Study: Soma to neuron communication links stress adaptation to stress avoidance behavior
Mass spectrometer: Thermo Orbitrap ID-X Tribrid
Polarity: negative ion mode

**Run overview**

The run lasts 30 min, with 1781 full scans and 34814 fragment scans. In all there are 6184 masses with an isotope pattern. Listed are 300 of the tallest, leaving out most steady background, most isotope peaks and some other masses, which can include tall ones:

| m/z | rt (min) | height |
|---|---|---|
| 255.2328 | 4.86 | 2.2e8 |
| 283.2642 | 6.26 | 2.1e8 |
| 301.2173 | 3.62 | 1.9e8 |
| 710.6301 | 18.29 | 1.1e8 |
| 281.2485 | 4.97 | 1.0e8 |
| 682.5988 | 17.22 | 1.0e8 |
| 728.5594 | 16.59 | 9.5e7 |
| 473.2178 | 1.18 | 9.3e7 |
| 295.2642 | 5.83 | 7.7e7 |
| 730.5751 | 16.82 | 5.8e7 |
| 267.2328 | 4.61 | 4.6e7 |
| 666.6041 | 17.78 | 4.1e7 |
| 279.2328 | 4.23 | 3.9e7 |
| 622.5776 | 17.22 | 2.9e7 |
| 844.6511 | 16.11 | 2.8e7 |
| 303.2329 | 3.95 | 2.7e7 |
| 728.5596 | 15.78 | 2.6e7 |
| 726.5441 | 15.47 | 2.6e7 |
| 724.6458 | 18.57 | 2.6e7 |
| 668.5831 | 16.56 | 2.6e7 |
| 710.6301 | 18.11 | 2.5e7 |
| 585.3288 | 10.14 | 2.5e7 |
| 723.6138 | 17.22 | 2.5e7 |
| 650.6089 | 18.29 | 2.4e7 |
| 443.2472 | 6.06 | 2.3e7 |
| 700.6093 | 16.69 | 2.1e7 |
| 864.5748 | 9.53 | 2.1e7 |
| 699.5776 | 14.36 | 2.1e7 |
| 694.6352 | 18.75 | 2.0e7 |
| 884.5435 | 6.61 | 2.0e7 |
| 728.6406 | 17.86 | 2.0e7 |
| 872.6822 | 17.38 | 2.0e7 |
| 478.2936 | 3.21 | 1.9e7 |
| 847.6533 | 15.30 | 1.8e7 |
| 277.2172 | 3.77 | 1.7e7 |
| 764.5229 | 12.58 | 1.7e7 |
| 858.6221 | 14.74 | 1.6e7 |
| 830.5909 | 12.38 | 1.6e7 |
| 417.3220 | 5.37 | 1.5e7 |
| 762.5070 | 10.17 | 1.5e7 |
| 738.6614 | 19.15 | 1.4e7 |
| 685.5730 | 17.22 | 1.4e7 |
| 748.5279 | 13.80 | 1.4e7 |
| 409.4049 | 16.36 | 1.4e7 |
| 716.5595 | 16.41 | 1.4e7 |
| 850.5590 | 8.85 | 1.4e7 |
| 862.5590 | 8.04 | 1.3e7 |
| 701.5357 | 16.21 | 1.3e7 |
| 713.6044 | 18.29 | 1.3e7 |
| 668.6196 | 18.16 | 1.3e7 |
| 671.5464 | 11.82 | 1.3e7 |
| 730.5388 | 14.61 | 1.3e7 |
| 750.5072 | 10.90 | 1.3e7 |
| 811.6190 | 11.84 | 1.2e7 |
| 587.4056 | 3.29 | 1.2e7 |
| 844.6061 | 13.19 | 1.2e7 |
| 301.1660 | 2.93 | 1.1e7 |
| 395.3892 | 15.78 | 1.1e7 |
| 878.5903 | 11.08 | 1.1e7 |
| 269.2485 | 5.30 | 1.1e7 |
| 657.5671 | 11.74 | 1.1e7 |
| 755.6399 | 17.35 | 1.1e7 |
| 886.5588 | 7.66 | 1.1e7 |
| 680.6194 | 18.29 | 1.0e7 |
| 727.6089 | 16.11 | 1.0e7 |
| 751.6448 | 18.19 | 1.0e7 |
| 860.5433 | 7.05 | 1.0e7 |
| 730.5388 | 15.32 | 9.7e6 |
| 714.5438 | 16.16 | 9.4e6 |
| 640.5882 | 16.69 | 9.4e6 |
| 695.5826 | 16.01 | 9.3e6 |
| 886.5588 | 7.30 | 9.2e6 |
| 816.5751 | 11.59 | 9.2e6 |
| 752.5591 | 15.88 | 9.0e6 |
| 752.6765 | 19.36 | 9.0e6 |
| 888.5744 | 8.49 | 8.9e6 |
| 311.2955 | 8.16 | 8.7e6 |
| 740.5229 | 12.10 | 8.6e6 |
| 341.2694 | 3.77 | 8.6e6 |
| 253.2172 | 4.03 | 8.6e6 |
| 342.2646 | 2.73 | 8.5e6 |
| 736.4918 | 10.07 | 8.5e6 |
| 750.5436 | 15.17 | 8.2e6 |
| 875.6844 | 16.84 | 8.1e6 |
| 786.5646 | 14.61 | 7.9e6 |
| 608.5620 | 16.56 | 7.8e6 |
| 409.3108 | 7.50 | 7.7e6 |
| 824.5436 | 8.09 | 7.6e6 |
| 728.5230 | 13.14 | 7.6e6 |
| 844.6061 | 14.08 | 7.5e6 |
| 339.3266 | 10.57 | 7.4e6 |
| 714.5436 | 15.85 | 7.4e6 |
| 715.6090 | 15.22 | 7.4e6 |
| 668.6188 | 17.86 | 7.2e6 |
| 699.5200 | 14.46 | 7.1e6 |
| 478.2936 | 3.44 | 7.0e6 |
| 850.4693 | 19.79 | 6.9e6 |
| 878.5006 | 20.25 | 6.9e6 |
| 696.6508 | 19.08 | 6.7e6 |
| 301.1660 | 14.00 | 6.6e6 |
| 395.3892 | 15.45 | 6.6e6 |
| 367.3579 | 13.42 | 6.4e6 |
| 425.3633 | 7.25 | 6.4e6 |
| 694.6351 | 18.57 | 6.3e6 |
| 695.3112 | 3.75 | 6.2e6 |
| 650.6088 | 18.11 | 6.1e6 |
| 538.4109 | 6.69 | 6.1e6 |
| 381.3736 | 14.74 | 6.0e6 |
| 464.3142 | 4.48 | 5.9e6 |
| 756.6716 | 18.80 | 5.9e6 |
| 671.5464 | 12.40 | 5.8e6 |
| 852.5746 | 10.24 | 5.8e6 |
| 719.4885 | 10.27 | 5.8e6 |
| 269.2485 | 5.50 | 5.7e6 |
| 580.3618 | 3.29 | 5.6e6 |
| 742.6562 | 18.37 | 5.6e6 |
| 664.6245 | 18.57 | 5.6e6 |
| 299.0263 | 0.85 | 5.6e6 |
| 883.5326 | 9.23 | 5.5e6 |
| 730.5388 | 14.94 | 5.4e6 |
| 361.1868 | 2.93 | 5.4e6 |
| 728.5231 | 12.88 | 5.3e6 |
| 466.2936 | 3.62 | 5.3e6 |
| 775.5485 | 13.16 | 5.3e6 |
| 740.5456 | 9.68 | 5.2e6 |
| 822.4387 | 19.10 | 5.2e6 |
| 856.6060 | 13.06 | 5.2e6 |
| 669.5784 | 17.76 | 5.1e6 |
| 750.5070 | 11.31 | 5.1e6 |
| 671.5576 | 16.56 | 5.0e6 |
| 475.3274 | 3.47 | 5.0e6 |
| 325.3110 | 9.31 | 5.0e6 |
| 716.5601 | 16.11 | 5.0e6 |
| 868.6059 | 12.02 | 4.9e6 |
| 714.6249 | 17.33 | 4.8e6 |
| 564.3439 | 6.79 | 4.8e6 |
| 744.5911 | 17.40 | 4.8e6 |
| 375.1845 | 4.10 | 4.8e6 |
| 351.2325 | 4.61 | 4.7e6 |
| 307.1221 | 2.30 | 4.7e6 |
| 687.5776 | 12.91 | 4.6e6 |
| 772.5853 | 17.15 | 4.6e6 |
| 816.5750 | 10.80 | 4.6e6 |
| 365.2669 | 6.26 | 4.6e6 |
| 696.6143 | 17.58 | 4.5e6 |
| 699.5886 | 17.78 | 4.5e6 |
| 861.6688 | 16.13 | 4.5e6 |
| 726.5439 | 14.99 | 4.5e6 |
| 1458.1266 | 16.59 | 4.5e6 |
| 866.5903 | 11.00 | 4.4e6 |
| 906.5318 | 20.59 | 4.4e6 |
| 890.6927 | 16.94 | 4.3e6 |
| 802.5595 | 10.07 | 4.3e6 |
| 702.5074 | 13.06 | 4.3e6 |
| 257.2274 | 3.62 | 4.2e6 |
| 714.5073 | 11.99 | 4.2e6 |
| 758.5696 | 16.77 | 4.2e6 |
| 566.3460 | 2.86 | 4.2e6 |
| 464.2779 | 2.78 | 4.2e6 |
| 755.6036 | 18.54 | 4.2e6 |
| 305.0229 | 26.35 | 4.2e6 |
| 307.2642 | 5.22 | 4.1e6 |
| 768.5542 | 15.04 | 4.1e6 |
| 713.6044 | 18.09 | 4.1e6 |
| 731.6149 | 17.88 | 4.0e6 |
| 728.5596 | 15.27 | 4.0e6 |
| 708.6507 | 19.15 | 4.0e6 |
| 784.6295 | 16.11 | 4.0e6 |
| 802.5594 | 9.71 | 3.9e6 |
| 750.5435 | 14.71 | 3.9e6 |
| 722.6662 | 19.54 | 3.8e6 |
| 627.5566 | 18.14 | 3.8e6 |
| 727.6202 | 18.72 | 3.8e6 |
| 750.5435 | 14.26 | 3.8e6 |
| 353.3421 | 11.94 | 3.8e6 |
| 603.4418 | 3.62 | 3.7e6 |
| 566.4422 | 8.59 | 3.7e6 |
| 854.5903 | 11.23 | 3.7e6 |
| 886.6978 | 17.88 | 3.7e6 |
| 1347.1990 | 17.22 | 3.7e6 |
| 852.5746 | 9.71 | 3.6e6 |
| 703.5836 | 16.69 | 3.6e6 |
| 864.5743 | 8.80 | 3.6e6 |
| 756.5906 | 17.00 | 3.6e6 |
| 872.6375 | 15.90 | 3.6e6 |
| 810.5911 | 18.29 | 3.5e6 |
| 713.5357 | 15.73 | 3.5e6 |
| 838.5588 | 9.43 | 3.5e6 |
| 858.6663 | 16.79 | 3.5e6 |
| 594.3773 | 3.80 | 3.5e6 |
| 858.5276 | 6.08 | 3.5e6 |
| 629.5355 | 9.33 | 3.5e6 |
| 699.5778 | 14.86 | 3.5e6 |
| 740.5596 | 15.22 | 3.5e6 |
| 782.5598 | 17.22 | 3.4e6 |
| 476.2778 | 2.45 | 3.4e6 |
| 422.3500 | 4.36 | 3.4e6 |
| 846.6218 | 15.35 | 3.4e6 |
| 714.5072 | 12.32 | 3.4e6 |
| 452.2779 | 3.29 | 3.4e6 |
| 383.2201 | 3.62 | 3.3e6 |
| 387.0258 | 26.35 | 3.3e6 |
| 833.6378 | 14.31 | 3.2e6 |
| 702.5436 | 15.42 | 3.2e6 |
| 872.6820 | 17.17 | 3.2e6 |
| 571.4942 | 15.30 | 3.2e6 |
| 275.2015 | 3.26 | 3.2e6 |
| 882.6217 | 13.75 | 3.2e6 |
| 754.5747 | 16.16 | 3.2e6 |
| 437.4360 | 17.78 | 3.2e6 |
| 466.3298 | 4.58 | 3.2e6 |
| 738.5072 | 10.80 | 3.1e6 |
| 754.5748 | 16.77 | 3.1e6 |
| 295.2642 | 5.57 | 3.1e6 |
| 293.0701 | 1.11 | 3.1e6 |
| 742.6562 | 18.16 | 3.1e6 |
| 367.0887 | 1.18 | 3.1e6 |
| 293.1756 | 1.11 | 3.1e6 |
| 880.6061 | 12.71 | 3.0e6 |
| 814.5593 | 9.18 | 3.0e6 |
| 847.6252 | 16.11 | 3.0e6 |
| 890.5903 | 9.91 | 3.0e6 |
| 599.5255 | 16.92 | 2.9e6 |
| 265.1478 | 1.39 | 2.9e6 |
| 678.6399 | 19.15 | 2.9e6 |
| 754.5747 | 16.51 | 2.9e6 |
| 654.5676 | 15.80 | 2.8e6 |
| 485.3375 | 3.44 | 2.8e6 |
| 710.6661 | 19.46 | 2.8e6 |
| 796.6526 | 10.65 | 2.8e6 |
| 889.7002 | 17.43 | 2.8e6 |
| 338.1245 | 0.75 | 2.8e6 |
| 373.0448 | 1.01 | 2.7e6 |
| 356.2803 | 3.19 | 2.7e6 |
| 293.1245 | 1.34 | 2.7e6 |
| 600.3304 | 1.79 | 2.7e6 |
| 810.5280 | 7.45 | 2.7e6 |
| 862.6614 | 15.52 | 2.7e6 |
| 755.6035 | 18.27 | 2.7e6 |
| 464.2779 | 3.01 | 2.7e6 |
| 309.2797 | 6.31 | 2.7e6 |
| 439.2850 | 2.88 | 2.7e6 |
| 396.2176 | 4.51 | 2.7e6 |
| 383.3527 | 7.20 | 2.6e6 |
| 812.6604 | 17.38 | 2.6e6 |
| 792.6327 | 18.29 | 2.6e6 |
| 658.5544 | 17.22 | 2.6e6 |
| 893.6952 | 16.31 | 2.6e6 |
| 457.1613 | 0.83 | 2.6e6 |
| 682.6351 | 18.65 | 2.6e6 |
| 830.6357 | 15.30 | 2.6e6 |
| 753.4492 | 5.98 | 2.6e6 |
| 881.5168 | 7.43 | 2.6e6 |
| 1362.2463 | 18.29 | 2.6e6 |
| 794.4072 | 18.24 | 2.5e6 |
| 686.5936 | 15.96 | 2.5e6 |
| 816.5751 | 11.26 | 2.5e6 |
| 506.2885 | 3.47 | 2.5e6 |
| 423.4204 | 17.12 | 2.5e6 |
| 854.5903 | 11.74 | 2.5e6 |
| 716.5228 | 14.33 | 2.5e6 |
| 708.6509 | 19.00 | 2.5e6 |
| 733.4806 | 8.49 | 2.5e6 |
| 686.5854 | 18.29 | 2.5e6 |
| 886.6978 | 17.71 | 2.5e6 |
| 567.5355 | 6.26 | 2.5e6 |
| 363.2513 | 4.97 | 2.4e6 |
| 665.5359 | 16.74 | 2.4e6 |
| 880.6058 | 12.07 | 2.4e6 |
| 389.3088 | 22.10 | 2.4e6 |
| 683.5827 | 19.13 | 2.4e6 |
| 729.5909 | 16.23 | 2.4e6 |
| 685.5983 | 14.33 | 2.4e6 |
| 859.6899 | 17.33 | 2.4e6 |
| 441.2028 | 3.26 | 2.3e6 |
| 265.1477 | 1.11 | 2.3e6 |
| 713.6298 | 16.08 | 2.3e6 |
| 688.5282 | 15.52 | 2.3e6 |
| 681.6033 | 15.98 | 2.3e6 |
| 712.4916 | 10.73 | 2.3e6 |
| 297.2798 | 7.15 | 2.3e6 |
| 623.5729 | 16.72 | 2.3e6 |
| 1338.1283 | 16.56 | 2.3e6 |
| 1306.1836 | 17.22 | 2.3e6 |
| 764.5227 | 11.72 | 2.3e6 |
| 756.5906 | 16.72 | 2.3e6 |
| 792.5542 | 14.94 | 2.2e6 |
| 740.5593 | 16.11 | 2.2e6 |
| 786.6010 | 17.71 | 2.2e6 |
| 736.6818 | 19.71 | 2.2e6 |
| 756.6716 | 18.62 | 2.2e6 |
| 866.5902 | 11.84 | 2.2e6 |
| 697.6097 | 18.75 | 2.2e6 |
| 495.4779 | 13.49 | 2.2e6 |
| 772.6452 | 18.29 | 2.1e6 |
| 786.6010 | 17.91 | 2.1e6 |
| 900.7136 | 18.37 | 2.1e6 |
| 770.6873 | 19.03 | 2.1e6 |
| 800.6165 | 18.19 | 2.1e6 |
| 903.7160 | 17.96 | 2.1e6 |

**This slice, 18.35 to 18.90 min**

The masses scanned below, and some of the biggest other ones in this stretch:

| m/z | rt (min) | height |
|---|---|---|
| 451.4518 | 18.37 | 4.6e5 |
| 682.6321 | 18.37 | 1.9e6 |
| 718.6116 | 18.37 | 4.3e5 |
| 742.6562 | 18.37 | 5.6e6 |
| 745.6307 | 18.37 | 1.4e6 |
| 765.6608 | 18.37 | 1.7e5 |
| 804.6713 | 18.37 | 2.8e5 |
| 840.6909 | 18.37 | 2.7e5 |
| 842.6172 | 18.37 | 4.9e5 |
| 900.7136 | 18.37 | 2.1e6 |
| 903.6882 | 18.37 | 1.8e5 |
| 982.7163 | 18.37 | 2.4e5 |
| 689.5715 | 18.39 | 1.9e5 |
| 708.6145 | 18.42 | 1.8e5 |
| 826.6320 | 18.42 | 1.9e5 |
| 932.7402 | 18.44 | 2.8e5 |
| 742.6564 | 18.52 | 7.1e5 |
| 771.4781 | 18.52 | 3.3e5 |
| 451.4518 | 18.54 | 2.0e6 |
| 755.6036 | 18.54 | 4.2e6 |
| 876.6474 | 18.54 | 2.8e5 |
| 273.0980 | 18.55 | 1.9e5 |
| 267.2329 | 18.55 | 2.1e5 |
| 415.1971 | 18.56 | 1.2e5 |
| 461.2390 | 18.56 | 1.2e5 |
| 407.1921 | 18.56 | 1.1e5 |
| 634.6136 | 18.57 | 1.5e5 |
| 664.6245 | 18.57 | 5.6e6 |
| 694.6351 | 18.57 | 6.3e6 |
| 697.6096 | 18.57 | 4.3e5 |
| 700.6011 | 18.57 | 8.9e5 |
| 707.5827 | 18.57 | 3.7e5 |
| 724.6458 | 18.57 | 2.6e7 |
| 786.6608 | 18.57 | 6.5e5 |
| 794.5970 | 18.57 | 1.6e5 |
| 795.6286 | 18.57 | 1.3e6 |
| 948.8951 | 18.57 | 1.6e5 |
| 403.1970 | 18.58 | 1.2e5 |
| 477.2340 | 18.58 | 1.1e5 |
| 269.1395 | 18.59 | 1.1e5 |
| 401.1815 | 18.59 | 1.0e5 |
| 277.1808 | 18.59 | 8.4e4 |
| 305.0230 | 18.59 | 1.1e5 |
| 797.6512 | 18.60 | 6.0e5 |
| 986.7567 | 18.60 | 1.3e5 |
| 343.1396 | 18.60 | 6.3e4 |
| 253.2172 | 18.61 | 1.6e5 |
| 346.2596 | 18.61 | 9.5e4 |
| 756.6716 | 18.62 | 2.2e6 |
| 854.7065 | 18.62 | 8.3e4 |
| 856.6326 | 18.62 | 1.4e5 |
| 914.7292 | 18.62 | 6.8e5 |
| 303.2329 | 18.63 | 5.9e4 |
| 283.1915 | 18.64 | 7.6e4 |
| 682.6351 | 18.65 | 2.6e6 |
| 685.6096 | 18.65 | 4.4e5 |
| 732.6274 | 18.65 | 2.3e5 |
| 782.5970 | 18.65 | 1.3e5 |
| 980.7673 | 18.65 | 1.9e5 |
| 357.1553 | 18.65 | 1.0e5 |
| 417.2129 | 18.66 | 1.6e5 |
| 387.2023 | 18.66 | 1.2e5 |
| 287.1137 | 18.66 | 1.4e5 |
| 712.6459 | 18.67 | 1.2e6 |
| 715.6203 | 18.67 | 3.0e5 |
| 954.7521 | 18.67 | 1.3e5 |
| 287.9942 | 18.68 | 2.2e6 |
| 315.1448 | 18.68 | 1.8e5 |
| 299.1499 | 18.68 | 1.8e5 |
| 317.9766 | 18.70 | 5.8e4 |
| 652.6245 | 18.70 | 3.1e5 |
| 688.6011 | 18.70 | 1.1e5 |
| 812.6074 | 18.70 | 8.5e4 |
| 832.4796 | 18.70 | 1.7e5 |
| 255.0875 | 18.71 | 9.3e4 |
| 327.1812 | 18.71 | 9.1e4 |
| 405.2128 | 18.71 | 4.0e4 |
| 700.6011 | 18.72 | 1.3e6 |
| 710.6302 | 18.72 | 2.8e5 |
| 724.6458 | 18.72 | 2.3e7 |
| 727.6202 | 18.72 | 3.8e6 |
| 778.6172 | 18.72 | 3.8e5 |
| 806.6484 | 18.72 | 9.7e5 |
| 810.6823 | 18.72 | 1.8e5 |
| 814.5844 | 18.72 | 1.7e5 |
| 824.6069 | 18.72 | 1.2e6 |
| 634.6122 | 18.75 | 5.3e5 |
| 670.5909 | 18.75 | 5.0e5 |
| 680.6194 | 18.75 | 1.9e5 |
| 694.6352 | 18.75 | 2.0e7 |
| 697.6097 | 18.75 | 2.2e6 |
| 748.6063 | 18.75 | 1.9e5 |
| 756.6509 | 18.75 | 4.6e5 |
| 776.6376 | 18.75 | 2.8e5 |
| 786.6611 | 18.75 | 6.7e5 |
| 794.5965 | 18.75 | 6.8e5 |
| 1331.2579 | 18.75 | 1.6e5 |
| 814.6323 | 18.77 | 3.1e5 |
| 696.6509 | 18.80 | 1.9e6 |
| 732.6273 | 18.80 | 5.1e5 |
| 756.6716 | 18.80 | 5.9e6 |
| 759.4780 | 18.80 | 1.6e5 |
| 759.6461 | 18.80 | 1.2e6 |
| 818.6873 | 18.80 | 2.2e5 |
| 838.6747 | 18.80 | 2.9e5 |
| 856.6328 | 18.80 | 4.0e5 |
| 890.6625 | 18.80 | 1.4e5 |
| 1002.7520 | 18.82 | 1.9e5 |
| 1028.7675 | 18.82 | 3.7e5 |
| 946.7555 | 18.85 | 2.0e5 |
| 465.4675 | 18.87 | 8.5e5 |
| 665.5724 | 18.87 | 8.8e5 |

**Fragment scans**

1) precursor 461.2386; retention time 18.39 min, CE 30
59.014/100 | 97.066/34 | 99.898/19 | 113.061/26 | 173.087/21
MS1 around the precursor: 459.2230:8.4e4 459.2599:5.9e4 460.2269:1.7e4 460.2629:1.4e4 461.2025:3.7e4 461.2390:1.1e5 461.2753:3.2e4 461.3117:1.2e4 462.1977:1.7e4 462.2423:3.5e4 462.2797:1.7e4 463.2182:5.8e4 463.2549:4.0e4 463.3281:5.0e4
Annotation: Ion formula C22H37O10-; adduct and structure open.
Peak formulas, by exact mass:
113.061 C6H9O2-
97.066 C6H9O-
59.014 C2H3O2-

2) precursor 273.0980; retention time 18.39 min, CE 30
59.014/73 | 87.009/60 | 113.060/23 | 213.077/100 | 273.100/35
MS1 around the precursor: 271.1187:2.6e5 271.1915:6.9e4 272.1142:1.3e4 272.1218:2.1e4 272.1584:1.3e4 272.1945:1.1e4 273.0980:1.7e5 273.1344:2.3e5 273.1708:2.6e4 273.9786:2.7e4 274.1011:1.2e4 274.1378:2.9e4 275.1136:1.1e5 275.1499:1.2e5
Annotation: Ion formula C12H17O7-; adduct and structure open.
Peak formulas, by exact mass:
273.100 C12H17O7- (precursor)
213.077 C10H13O5- loss of C2H4O2
87.009 C3H3O3- loss of C9H14O4
59.014 C2H3O2-

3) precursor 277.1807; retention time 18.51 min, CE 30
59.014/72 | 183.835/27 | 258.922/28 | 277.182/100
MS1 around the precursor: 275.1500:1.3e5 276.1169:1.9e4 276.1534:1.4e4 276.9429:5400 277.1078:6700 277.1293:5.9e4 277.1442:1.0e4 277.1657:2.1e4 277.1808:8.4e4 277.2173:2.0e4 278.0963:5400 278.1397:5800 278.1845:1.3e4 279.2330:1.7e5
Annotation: Ion formula C17H25O3-; adduct and structure open. May be an in-source fragment.
Peak formulas, by exact mass:
277.182 C17H25O3- (precursor)
59.014 C2H3O2-

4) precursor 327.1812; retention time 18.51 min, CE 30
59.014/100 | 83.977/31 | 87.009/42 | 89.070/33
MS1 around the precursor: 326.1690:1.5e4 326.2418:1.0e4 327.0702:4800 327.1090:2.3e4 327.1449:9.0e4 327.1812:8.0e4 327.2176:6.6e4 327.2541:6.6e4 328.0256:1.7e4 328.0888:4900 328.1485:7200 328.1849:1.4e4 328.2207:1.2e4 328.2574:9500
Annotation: Ion formula C17H27O6-; adduct and structure open.
Peak formulas, by exact mass:
87.009 C3H3O3-
59.014 C2H3O2-

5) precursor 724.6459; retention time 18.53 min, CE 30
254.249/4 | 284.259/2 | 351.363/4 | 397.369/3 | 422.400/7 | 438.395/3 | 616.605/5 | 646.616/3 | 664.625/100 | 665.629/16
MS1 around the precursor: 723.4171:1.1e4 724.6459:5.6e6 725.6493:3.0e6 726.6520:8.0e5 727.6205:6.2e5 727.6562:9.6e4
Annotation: C44H86NO6-; most likely C42H83NO4 as [M+CH3COO]-. No structure assigned. Likely class: Sphingolipids.
Peak formulas, by exact mass:
664.625 C42H82NO4- loss of C2H4O2
616.605 C41H78NO2- loss of C3H8O4
422.400 C27H52NO2-
351.363 C24H47O-

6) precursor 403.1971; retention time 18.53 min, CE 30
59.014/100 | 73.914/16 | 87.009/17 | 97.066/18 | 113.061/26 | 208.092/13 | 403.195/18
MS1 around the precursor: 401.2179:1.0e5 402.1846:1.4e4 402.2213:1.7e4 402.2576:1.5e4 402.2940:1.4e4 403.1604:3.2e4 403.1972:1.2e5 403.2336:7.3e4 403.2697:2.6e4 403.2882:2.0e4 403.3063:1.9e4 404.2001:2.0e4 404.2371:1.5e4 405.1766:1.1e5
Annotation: Ion formula C19H31O9-; adduct and structure open.
Peak formulas, by exact mass:
403.195 C19H31O9- (precursor)
113.061 C6H9O2-
97.066 C6H9O-
87.009 C3H3O3-
59.014 C2H3O2-

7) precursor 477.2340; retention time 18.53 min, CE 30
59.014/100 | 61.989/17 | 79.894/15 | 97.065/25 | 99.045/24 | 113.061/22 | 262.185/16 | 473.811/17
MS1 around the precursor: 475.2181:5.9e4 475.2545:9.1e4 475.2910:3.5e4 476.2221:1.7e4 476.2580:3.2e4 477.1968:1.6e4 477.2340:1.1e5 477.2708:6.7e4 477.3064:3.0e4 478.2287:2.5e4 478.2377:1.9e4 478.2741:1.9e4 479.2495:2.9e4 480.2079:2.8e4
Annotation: Best ion formula, uncertain: C22H37O11-. This scan alone may not settle the call. The spectrum may be mixed.
Peak formulas, by exact mass:
113.061 C6H9O2-
99.045 C5H7O2-
97.065 C6H9O-
59.014 C2H3O2-

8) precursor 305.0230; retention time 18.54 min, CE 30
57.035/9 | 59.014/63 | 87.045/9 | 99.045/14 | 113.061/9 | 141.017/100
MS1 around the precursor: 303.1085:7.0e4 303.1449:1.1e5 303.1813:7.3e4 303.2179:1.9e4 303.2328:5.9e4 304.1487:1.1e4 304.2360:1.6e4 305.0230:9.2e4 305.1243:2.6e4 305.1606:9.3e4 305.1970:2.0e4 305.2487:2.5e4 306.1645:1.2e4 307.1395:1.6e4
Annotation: Reads as salt cluster ion (C8H12O8Na3-). The spectrum may be mixed.

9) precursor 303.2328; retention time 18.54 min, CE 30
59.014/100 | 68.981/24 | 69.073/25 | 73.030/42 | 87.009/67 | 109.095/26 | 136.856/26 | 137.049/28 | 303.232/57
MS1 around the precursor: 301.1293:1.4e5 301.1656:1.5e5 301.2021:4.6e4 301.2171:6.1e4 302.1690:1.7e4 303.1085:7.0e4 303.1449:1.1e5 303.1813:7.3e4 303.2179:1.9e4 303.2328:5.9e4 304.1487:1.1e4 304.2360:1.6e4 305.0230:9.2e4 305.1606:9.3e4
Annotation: Best ion formula, uncertain: C20H31O2-. This scan alone may not settle the call. The spectrum may be mixed.

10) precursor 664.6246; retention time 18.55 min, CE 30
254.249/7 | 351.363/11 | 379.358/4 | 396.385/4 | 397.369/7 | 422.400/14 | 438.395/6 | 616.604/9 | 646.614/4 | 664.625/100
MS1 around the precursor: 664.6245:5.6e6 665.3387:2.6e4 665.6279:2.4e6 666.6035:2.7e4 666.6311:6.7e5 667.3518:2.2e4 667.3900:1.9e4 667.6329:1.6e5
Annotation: Elutes with scan 5, and together they fit one molecule, C42H83NO4, as [M+CH3COO]- there and [M-H]- here. So this ion is probably C42H82NO4-.
Peak formulas, by exact mass:
664.625 C42H82NO4- (precursor)
646.614 C42H80NO3- loss of H2O
616.604 C41H78NO2- loss of CH4O2
438.395 C27H52NO3-
422.400 C27H52NO2-
397.369 C25H49O3-
396.385 C25H50NO2-
379.358 C25H47O2-
351.363 C24H47O-
254.249 C16H32NO-

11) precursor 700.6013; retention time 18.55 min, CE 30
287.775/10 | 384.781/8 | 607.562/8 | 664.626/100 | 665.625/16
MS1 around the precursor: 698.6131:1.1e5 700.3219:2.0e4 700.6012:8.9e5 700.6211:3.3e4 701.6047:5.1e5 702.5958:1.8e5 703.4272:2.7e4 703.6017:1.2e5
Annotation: Elutes with scan 5, and the two masses fit one molecule, C42H83NO4, as [M+CH3COO]- there and [M+Cl]- here. Likely the lipid Cer 42:1;O3 (C42H83NO4, [M+Cl]-). Another ion of the same compound would help confirm this.
Peak formulas, by exact mass:
664.626 C42H82NO4- loss of HCl

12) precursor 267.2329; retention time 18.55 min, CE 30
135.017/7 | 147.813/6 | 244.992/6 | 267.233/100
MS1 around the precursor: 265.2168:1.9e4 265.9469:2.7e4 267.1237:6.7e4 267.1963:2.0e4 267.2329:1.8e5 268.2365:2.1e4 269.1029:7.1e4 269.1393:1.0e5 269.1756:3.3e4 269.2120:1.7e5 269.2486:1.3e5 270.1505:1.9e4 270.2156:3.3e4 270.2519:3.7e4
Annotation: Ion formula C17H31O2-; adduct and structure open. This scan alone may not settle the call.

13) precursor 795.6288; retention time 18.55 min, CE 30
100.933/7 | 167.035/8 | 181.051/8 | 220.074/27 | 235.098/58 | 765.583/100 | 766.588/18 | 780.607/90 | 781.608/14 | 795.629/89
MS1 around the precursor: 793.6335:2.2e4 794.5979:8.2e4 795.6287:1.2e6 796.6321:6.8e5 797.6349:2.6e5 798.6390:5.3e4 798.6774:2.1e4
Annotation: C54H83O4-; most likely C54H84O4 as [M-H]-. No structure assigned. Likely class: Prenol lipids.
Peak formulas, by exact mass:
795.629 C54H83O4- (precursor)
780.607 C53H80O4-•
765.583 C52H77O4- loss of C2H6
235.098 C13H15O4-
220.074 C12H12O4-•
181.051 C9H9O4-
167.035 C8H7O4-
Candidates for C54H84O4 [M-H]-, with the chance of each:
ubiquinol-9, COc1c(O)c(C)c(CC=C(C)CCC=C(C)CCC=C(C)CCC=C(C)CCC=C(C)CCC=C(C)CCC=C(C)CCC=C(C)CCC=C(C)C)c(O)c1OC (46%)
other (54%)

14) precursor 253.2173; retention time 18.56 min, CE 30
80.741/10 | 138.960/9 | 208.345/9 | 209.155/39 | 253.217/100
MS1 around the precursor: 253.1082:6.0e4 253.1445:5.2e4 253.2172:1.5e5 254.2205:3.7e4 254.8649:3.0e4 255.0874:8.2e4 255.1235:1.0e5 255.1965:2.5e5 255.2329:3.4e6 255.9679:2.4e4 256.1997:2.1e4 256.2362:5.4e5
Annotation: C16H29O2-; most likely C16H30O2 as [M-H]-. No structure assigned. This scan alone may not settle the call.
Peak formulas, by exact mass:
253.217 C16H29O2- (precursor)
209.155 C13H21O2- loss of C3H8

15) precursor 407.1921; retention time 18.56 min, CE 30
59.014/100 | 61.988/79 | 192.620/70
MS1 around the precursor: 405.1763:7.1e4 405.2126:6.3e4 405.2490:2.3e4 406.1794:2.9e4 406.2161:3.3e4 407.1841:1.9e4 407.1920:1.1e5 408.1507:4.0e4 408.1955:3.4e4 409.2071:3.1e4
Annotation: Best ion formula, uncertain: C18H31O10-. This scan alone may not settle the call. Some main peaks are unassigned, so the spectrum may be mixed.

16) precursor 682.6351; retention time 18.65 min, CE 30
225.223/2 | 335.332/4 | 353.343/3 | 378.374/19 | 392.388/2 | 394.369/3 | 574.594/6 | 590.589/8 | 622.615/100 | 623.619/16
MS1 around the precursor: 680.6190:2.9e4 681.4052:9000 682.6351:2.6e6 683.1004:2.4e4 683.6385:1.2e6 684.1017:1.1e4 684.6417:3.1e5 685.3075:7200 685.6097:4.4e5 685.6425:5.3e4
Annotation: Lipid Cer 40:0;O2 (C40H81NO3, [M+CH3COO]-); chains and positions are not fixed.
Peak formulas, by exact mass:
622.615 C40H80NO3- loss of C2H4O2
590.589 C39H76NO2- loss of C3H8O3
574.594 C39H76NO- loss of C3H8O4
378.374 C25H48NO-
335.332 C23H43O-

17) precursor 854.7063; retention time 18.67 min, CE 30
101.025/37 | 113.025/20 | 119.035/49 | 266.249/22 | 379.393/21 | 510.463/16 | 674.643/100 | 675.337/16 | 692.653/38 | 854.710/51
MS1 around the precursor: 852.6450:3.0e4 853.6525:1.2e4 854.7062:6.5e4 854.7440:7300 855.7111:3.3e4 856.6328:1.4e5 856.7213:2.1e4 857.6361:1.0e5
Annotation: Neutral losses: C6H10O5 to 692.653, C6H12O6 to 674.643.

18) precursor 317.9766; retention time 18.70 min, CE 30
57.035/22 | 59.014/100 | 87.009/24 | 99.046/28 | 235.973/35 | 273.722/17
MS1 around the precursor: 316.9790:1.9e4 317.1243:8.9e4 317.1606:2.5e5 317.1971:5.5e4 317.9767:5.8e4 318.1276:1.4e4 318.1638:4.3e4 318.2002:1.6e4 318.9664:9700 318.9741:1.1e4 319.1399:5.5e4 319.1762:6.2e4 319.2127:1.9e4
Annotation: Unknown. The spectrum may be mixed.

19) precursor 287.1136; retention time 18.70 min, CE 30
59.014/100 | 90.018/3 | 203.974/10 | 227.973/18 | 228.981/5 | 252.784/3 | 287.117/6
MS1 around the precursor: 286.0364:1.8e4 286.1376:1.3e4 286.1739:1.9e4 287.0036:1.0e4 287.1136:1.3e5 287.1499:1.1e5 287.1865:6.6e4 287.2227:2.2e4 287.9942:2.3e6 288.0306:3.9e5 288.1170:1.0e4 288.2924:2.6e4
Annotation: Best ion formula, uncertain: C13H19O7-. The spectrum may be mixed.
Peak formulas, by exact mass:
287.117 C13H19O7- (precursor)
59.014 C2H3O2-

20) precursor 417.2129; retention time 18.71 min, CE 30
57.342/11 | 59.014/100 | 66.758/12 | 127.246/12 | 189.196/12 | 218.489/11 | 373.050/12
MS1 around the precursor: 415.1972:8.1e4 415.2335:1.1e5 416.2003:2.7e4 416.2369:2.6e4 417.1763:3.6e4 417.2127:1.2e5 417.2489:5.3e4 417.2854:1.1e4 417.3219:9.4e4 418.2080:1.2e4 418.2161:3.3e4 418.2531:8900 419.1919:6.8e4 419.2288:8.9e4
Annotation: Ion formula C20H33O9-; adduct and structure open. This scan alone may not settle the call. The spectrum may be mixed.
Peak formulas, by exact mass:
59.014 C2H3O2-

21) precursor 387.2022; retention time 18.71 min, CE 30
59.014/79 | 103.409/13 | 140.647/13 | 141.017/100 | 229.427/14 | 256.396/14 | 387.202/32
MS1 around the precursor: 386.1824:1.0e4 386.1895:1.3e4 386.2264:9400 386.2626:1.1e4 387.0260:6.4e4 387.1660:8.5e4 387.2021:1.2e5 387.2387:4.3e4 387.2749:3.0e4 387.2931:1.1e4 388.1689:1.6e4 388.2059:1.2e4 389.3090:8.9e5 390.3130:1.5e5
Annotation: Best ion formula, uncertain: C19H31O8-. This scan alone may not settle the call. Some main peaks are unassigned, so the spectrum may be mixed. The spectrum may be mixed.

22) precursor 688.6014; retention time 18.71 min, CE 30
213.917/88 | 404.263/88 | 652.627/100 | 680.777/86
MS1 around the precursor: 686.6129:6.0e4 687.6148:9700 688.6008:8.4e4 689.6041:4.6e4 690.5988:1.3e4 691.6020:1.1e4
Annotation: Likely inorganic or metal-containing ion.

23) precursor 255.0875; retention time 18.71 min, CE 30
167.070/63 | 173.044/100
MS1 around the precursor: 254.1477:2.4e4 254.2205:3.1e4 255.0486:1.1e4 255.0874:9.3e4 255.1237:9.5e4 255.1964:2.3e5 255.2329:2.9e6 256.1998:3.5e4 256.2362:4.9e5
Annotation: Best ion formula, uncertain: C12H15O6-. This scan alone may not settle the call. The spectrum may be mixed.

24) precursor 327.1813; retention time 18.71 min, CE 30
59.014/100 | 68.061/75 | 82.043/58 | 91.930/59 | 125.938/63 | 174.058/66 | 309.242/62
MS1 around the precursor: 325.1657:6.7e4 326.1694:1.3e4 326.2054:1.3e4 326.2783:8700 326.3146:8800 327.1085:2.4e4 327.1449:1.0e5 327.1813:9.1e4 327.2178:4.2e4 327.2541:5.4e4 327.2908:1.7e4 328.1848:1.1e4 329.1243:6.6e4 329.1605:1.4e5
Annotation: Ion formula C17H27O6-; adduct and structure open. This scan alone may not settle the call. The spectrum may be mixed.

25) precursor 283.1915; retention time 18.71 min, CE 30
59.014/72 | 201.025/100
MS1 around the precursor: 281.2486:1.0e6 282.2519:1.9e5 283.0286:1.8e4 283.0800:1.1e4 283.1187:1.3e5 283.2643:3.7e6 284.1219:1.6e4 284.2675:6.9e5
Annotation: Best ion formula, uncertain: C16H27O4-. The spectrum may be mixed.

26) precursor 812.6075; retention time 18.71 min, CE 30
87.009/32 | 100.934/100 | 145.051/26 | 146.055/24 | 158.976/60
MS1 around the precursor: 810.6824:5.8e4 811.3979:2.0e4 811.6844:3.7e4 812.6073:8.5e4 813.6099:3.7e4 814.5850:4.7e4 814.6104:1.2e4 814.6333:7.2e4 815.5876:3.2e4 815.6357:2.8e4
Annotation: Unknown.

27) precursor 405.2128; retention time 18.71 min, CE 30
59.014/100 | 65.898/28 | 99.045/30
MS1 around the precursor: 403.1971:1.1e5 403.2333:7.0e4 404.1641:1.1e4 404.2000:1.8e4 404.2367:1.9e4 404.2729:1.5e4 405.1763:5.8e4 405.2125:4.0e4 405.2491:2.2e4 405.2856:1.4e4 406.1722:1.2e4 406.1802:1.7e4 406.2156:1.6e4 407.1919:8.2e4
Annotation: Best ion formula, uncertain: C19H33O9-. The spectrum may be mixed.
Peak formulas, by exact mass:
99.045 C5H7O2-
59.014 C2H3O2-

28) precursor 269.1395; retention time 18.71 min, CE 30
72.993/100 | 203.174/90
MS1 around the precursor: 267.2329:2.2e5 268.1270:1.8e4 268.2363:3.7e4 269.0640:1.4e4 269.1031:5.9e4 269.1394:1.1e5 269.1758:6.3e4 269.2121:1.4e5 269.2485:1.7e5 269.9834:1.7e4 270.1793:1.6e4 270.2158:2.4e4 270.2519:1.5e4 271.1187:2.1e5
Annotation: Best ion formula, uncertain: C14H21O5-. This scan alone may not settle the call. The spectrum may be mixed.
Peak formulas, by exact mass:
72.993 C2HO3- loss of C12H20O2

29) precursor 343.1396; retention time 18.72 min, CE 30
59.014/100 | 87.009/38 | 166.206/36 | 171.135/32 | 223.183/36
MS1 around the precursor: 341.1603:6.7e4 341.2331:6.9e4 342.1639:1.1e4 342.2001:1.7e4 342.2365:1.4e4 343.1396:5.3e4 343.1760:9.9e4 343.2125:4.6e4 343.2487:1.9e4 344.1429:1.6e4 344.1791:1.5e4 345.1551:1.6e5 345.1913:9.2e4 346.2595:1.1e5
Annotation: Best ion formula, uncertain: C16H23O8-. The spectrum may be mixed.
Peak formulas, by exact mass:
87.009 C3H3O3-
59.014 C2H3O2-

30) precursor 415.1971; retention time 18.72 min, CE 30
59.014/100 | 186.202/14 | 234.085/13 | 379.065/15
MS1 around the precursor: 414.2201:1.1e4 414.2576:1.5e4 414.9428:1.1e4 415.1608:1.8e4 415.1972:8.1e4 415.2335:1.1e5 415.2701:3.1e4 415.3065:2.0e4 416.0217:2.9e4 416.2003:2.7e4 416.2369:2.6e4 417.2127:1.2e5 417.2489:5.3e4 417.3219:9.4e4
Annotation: Ion formula C20H31O9-; adduct and structure open. This scan alone may not settle the call. The spectrum may be mixed.
Peak formulas, by exact mass:
59.014 C2H3O2-

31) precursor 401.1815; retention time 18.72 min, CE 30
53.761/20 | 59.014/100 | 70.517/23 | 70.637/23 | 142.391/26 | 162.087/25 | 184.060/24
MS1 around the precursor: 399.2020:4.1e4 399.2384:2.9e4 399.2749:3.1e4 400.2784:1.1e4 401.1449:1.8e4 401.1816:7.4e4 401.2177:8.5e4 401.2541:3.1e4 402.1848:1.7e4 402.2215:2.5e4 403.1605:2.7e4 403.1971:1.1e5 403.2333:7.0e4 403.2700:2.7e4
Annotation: Ion formula C19H29O9-; adduct and structure open. This scan alone may not settle the call. The spectrum may be mixed.

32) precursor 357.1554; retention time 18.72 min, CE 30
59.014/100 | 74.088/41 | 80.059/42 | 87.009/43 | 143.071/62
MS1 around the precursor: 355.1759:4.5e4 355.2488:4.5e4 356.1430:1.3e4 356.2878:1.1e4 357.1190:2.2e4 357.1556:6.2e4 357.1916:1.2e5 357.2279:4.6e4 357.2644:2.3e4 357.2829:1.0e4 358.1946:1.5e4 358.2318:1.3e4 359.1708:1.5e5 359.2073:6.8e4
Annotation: Ion formula C17H25O8-; adduct and structure open. This scan alone may not settle the call. The spectrum may be mixed.
Peak formulas, by exact mass:
143.071 C7H11O3-
87.009 C3H3O3-
59.014 C2H3O2-

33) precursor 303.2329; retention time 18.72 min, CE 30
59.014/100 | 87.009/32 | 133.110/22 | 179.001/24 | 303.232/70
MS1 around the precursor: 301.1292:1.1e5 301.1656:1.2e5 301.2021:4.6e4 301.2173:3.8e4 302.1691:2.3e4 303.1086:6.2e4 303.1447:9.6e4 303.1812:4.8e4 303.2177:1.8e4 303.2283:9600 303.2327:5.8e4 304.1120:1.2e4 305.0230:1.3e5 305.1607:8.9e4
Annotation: C20H31O2-; most likely C20H32O2 as [M-H]-. No structure assigned. This scan alone may not settle the call. The spectrum may be mixed.
Peak formulas, by exact mass:
303.232 C20H31O2- (precursor)
59.014 C2H3O2-

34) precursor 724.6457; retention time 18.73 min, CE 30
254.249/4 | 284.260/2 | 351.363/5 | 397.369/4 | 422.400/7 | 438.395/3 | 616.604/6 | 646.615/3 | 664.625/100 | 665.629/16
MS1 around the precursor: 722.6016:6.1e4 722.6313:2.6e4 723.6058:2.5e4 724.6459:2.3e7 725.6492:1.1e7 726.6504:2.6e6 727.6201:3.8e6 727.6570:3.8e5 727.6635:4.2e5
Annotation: C44H86NO6-; most likely C42H83NO4 as [M+CH3COO]-. No structure assigned. Likely class: Sphingolipids.
Peak formulas, by exact mass:
664.625 C42H82NO4- loss of C2H4O2
616.604 C41H78NO2- loss of C3H8O4
422.400 C27H52NO2-
351.363 C24H47O-
254.249 C16H32NO-

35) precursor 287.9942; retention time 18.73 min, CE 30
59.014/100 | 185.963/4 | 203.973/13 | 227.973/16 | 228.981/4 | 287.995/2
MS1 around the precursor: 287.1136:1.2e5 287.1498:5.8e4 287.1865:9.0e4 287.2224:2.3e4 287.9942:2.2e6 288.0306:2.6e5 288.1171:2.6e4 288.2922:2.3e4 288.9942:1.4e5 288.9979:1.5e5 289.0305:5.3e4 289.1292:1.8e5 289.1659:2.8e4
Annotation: Neutral losses: C2H4O2 to 227.973. Tentative formulas, best first: C8H8N3O5P2-, score 0.69; C6H11NO8PS-, score 0.29. Top candidate: [M-H]- of C8H9N3O5P2. Assuming C8H8N3O5P2-: fragment formulas: 227.973 C6H4N3O3P2-, 203.973 C4H4N3O3P2-, 59.014 C2H3O2-.

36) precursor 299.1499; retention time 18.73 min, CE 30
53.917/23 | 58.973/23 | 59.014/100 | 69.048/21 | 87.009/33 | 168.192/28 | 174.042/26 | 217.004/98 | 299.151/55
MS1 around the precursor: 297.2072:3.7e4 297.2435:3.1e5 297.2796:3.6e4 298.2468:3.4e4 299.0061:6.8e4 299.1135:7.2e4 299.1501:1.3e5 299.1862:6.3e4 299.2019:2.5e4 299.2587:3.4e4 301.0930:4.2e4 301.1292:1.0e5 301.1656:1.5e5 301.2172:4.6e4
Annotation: Best ion formula, uncertain: C15H23O6-. Another ion of the same compound would help confirm this. The spectrum may be mixed.

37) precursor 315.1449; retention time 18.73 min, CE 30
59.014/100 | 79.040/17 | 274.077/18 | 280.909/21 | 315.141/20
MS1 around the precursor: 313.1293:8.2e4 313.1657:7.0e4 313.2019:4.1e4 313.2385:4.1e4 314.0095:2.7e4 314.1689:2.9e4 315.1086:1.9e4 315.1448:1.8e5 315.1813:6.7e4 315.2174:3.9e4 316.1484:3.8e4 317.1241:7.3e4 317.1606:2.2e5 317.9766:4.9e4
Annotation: Best ion formula, uncertain: C15H23O7-. This scan alone may not settle the call.
Peak formulas, by exact mass:
315.141 C15H23O7- (precursor)
79.040 C2H7O3-
59.014 C2H3O2-

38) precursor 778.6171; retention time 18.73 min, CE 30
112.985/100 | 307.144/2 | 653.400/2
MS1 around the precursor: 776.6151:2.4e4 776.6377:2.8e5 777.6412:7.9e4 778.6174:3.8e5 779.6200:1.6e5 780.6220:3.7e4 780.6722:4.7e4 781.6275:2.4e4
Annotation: Elutes with scan 34, and together they fit one molecule, C42H83NO4, as [M+CH3COO]- there and [M+CF3COO]- here. From this scan alone: Best ion formula, uncertain: C44H85NNaO8-. Another ion of the same compound would help confirm this.
Peak formulas, by exact mass:
112.985 C2H2NaO4-

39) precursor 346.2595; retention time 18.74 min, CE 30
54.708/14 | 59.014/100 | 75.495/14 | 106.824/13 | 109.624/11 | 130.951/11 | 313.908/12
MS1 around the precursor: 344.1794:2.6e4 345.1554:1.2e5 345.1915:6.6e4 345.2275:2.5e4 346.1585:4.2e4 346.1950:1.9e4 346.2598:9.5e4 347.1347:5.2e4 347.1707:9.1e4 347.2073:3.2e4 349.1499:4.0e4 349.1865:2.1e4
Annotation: Ion formula C18H36NO5-; adduct and structure open.
Peak formulas, by exact mass:
59.014 C2H3O2-

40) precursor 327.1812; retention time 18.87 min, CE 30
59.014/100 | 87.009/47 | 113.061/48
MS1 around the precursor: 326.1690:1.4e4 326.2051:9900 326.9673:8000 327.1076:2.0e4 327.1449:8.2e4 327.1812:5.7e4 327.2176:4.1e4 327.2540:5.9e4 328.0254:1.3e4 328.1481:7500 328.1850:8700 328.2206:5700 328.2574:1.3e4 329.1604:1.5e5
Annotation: Best ion formula, uncertain: C17H27O6-. The spectrum may be mixed.
Peak formulas, by exact mass:
113.061 C6H9O2-
87.009 C3H3O3-
59.014 C2H3O2-

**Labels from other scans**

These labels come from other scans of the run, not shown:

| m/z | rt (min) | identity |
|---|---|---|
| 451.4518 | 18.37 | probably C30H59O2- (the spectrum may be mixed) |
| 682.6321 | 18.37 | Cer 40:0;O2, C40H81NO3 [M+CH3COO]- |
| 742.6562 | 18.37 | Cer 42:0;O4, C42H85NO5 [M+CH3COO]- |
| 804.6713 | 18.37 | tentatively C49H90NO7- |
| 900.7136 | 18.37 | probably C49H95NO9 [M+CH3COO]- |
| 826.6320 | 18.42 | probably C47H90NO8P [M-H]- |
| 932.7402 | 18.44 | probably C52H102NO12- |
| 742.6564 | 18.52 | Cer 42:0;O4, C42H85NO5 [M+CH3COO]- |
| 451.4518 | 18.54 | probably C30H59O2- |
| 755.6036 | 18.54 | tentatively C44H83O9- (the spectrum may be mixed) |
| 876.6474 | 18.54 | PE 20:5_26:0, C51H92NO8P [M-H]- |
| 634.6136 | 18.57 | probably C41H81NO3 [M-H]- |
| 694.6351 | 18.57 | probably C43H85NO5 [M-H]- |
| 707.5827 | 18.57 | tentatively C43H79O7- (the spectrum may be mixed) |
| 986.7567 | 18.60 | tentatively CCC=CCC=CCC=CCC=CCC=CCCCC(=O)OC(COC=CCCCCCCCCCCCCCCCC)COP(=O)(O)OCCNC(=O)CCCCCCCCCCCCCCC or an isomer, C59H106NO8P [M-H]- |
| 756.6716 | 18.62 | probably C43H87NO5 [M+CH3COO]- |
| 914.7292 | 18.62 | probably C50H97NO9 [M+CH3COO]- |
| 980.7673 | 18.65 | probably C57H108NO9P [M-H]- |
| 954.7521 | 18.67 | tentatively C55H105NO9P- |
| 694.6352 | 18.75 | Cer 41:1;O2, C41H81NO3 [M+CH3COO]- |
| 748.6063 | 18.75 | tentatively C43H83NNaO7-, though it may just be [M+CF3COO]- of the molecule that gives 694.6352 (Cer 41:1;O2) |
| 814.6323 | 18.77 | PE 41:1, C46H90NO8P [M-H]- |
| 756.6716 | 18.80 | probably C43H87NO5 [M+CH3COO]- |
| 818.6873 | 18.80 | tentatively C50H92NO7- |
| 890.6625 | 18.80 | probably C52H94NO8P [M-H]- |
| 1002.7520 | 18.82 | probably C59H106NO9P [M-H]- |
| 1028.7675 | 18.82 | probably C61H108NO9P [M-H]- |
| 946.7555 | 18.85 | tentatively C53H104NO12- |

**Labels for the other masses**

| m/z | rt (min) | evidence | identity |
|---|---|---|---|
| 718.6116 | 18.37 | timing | probably [M+Cl]- of the molecule that gives 742.6562 (Cer 42:0;O4) |
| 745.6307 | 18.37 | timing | probably [M+NO3]- of the molecule that gives 742.6562 (Cer 42:0;O4) |
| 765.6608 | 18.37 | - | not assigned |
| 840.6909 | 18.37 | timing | probably [M-H]- of the molecule that gives 900.7136 (C49H95NO9) |
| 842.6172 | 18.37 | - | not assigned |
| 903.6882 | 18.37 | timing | probably [M+NO3]- of the molecule that gives 900.7136 (C49H95NO9) |
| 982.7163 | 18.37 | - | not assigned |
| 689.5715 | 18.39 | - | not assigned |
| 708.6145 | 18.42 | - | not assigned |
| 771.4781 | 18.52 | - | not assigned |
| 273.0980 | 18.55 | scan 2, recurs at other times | C12H17O7- (perhaps background, or a peak's tail) |
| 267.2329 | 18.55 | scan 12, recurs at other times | probably C17H31O2- (perhaps background, or a peak's tail) |
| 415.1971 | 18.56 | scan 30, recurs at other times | probably C20H31O9- (the spectrum may be mixed) (perhaps background, or a peak's tail) |
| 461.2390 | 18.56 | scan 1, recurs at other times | C22H37O10- (perhaps background, or a peak's tail) |
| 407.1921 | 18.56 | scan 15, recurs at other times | tentatively C18H31O10- (the spectrum may be mixed) (perhaps background, or a peak's tail) |
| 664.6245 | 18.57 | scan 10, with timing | probably [M-H]- of the molecule that gives 700.6011 (likely Cer 42:1;O3) |
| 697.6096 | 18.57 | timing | probably [M+NO3]- of the molecule that gives 634.6136 (C41H81NO3) |
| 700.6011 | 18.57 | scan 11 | likely Cer 42:1;O3, C42H83NO4 [M+Cl]- |
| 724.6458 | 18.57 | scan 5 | probably C42H83NO4 [M+CH3COO]- |
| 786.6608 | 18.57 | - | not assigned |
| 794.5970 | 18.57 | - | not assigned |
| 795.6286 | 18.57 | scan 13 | probably C54H84O4 [M-H]- |
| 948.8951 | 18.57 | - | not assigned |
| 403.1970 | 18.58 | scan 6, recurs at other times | C19H31O9- (perhaps background, or a peak's tail) |
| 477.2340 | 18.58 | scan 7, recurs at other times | tentatively C22H37O11- (the spectrum may be mixed) (perhaps background, or a peak's tail) |
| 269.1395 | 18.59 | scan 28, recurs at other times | tentatively C14H21O5- (the spectrum may be mixed) (perhaps background, or a peak's tail) |
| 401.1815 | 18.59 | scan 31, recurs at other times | probably C19H29O9- (the spectrum may be mixed) (perhaps background, or a peak's tail) |
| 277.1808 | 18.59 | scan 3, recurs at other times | C17H25O3- (perhaps background, or a peak's tail) |
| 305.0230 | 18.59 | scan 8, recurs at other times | probably a salt cluster ion (perhaps background, or a peak's tail) |
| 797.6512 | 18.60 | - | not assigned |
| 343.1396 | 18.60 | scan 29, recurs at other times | tentatively C16H23O8- (the spectrum may be mixed) (perhaps background, or a peak's tail) |
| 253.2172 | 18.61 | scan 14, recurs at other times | probably C16H30O2 [M-H]- (perhaps background, or a peak's tail) |
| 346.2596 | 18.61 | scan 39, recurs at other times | C18H36NO5- (perhaps background, or a peak's tail) |
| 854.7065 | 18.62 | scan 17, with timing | probably [M-H]- of the molecule that gives 914.7292 (C50H97NO9) |
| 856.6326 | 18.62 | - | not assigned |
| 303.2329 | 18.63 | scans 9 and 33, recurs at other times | probably C20H32O2 [M-H]- (the spectrum may be mixed) (perhaps background, or a peak's tail) |
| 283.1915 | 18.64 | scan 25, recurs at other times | tentatively C16H27O4- (the spectrum may be mixed) (perhaps background, or a peak's tail) |
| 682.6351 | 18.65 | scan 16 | Cer 40:0;O2, C40H81NO3 [M+CH3COO]- |
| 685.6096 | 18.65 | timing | probably [M+NO3]- of the molecule that gives 682.6351 (Cer 40:0;O2) |
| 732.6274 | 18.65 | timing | probably [M+Cl]- of the molecule that gives 756.6716 (C43H87NO5) |
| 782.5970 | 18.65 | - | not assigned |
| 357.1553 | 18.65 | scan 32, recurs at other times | probably C17H25O8- (the spectrum may be mixed) (perhaps background, or a peak's tail) |
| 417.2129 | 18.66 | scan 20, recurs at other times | probably C20H33O9- (the spectrum may be mixed) (perhaps background, or a peak's tail) |
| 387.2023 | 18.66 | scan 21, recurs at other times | tentatively C19H31O8- (the spectrum may be mixed) (perhaps background, or a peak's tail) |
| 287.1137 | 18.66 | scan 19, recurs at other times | tentatively C13H19O7- (the spectrum may be mixed) (perhaps background, or a peak's tail) |
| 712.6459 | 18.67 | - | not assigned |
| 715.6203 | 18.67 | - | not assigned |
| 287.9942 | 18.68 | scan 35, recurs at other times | not assigned (perhaps background, or a peak's tail) |
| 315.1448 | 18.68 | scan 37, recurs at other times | tentatively C15H23O7- (perhaps background, or a peak's tail) |
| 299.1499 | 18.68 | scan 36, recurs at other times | tentatively C15H23O6- (the spectrum may be mixed) (perhaps background, or a peak's tail) |
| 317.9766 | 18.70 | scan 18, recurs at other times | not assigned (perhaps background, or a peak's tail) |
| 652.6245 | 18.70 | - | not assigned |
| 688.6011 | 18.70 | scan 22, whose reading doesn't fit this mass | not assigned |
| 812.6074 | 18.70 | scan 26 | not assigned |
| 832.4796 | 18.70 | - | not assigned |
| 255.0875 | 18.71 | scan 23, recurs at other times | tentatively C12H15O6- (the spectrum may be mixed) (perhaps background, or a peak's tail) |
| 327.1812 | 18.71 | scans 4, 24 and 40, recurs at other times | C17H27O6- (perhaps background, or a peak's tail) |
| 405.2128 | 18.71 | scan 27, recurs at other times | tentatively C19H33O9- (the spectrum may be mixed) (perhaps background, or a peak's tail) |
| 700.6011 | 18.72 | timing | probably [M+Cl]- of the molecule that gives 724.6458 (C42H83NO4) |
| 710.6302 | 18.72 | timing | probably [M+HCOO]- of the molecule that gives 724.6458 (C42H83NO4) |
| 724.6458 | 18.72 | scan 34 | probably C42H83NO4 [M+CH3COO]- |
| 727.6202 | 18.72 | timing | probably [M+NO3]- of the molecule that gives 724.6458 (C42H83NO4) |
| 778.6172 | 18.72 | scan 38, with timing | tentatively C44H85NNaO8-, though it may just be [M+CF3COO]- of the molecule that gives 724.6458 (C42H83NO4) |
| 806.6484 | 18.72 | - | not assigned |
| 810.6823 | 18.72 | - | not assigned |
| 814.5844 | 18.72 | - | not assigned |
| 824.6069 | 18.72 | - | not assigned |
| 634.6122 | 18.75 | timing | probably [M-H]- of the molecule that gives 694.6352 (Cer 41:1;O2) |
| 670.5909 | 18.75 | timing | probably [M+Cl]- of the molecule that gives 694.6352 (Cer 41:1;O2) |
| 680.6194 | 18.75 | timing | probably [M+HCOO]- of the molecule that gives 694.6352 (Cer 41:1;O2) |
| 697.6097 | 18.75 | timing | probably [M+NO3]- of the molecule that gives 694.6352 (Cer 41:1;O2) |
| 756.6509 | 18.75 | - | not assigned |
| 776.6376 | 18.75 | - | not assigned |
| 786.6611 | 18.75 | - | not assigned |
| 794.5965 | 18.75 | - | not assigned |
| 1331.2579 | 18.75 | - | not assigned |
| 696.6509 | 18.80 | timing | probably [M-H]- of the molecule that gives 756.6716 (C43H87NO5) |
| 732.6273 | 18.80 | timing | probably [M+Cl]- of the molecule that gives 756.6716 (C43H87NO5) |
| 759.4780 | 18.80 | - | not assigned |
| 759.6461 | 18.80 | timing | probably [M+NO3]- of the molecule that gives 756.6716 (C43H87NO5) |
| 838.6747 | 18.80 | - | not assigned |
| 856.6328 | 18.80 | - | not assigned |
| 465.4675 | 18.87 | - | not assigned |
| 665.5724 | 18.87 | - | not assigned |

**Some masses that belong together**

- At 18.37 min, 3 masses probably come from one molecule, Cer 42:0;O4 (C42H85NO5): 742.6562 [M+CH3COO]-, 718.6116 [M+Cl]- and 745.6307 [M+NO3]-.
- At 18.37 min, 3 masses probably come from one molecule, C49H95NO9: 900.7136 [M+CH3COO]-, 840.6909 [M-H]- and 903.6882 [M+NO3]-.
- At 18.57 min, 2 masses probably come from one molecule, likely Cer 42:1;O3 (C42H83NO4): 700.6011 [M+Cl]- and 664.6245 [M-H]-.
- At 18.57 min, 2 masses probably come from one molecule, C41H81NO3: 634.6136 [M-H]- and 697.6096 [M+NO3]-.
- At 18.62 min, 2 masses probably come from one molecule, C43H87NO5: 756.6716 [M+CH3COO]- and 732.6274 [M+Cl]-.
- At 18.62 min, 2 masses probably come from one molecule, C50H97NO9: 914.7292 [M+CH3COO]- and 854.7065 [M-H]-.
- At 18.65 min, 2 masses probably come from one molecule, Cer 40:0;O2 (C40H81NO3): 682.6351 [M+CH3COO]- and 685.6096 [M+NO3]-.
- At 18.72 min, 4 masses probably come from one molecule, C42H83NO4: 724.6458 [M+CH3COO]-, 710.6302 [M+HCOO]-, 700.6011 [M+Cl]- and 727.6202 [M+NO3]-.
- At 18.75 min, 5 masses probably come from one molecule, Cer 41:1;O2 (C41H81NO3): 694.6352 [M+CH3COO]-, 634.6122 [M-H]-, 680.6194 [M+HCOO]-, 670.5909 [M+Cl]- and 697.6097 [M+NO3]-.
- At 18.80 min, 4 masses probably come from one molecule, C43H87NO5: 756.6716 [M+CH3COO]-, 696.6509 [M-H]-, 732.6273 [M+Cl]- and 759.6461 [M+NO3]-.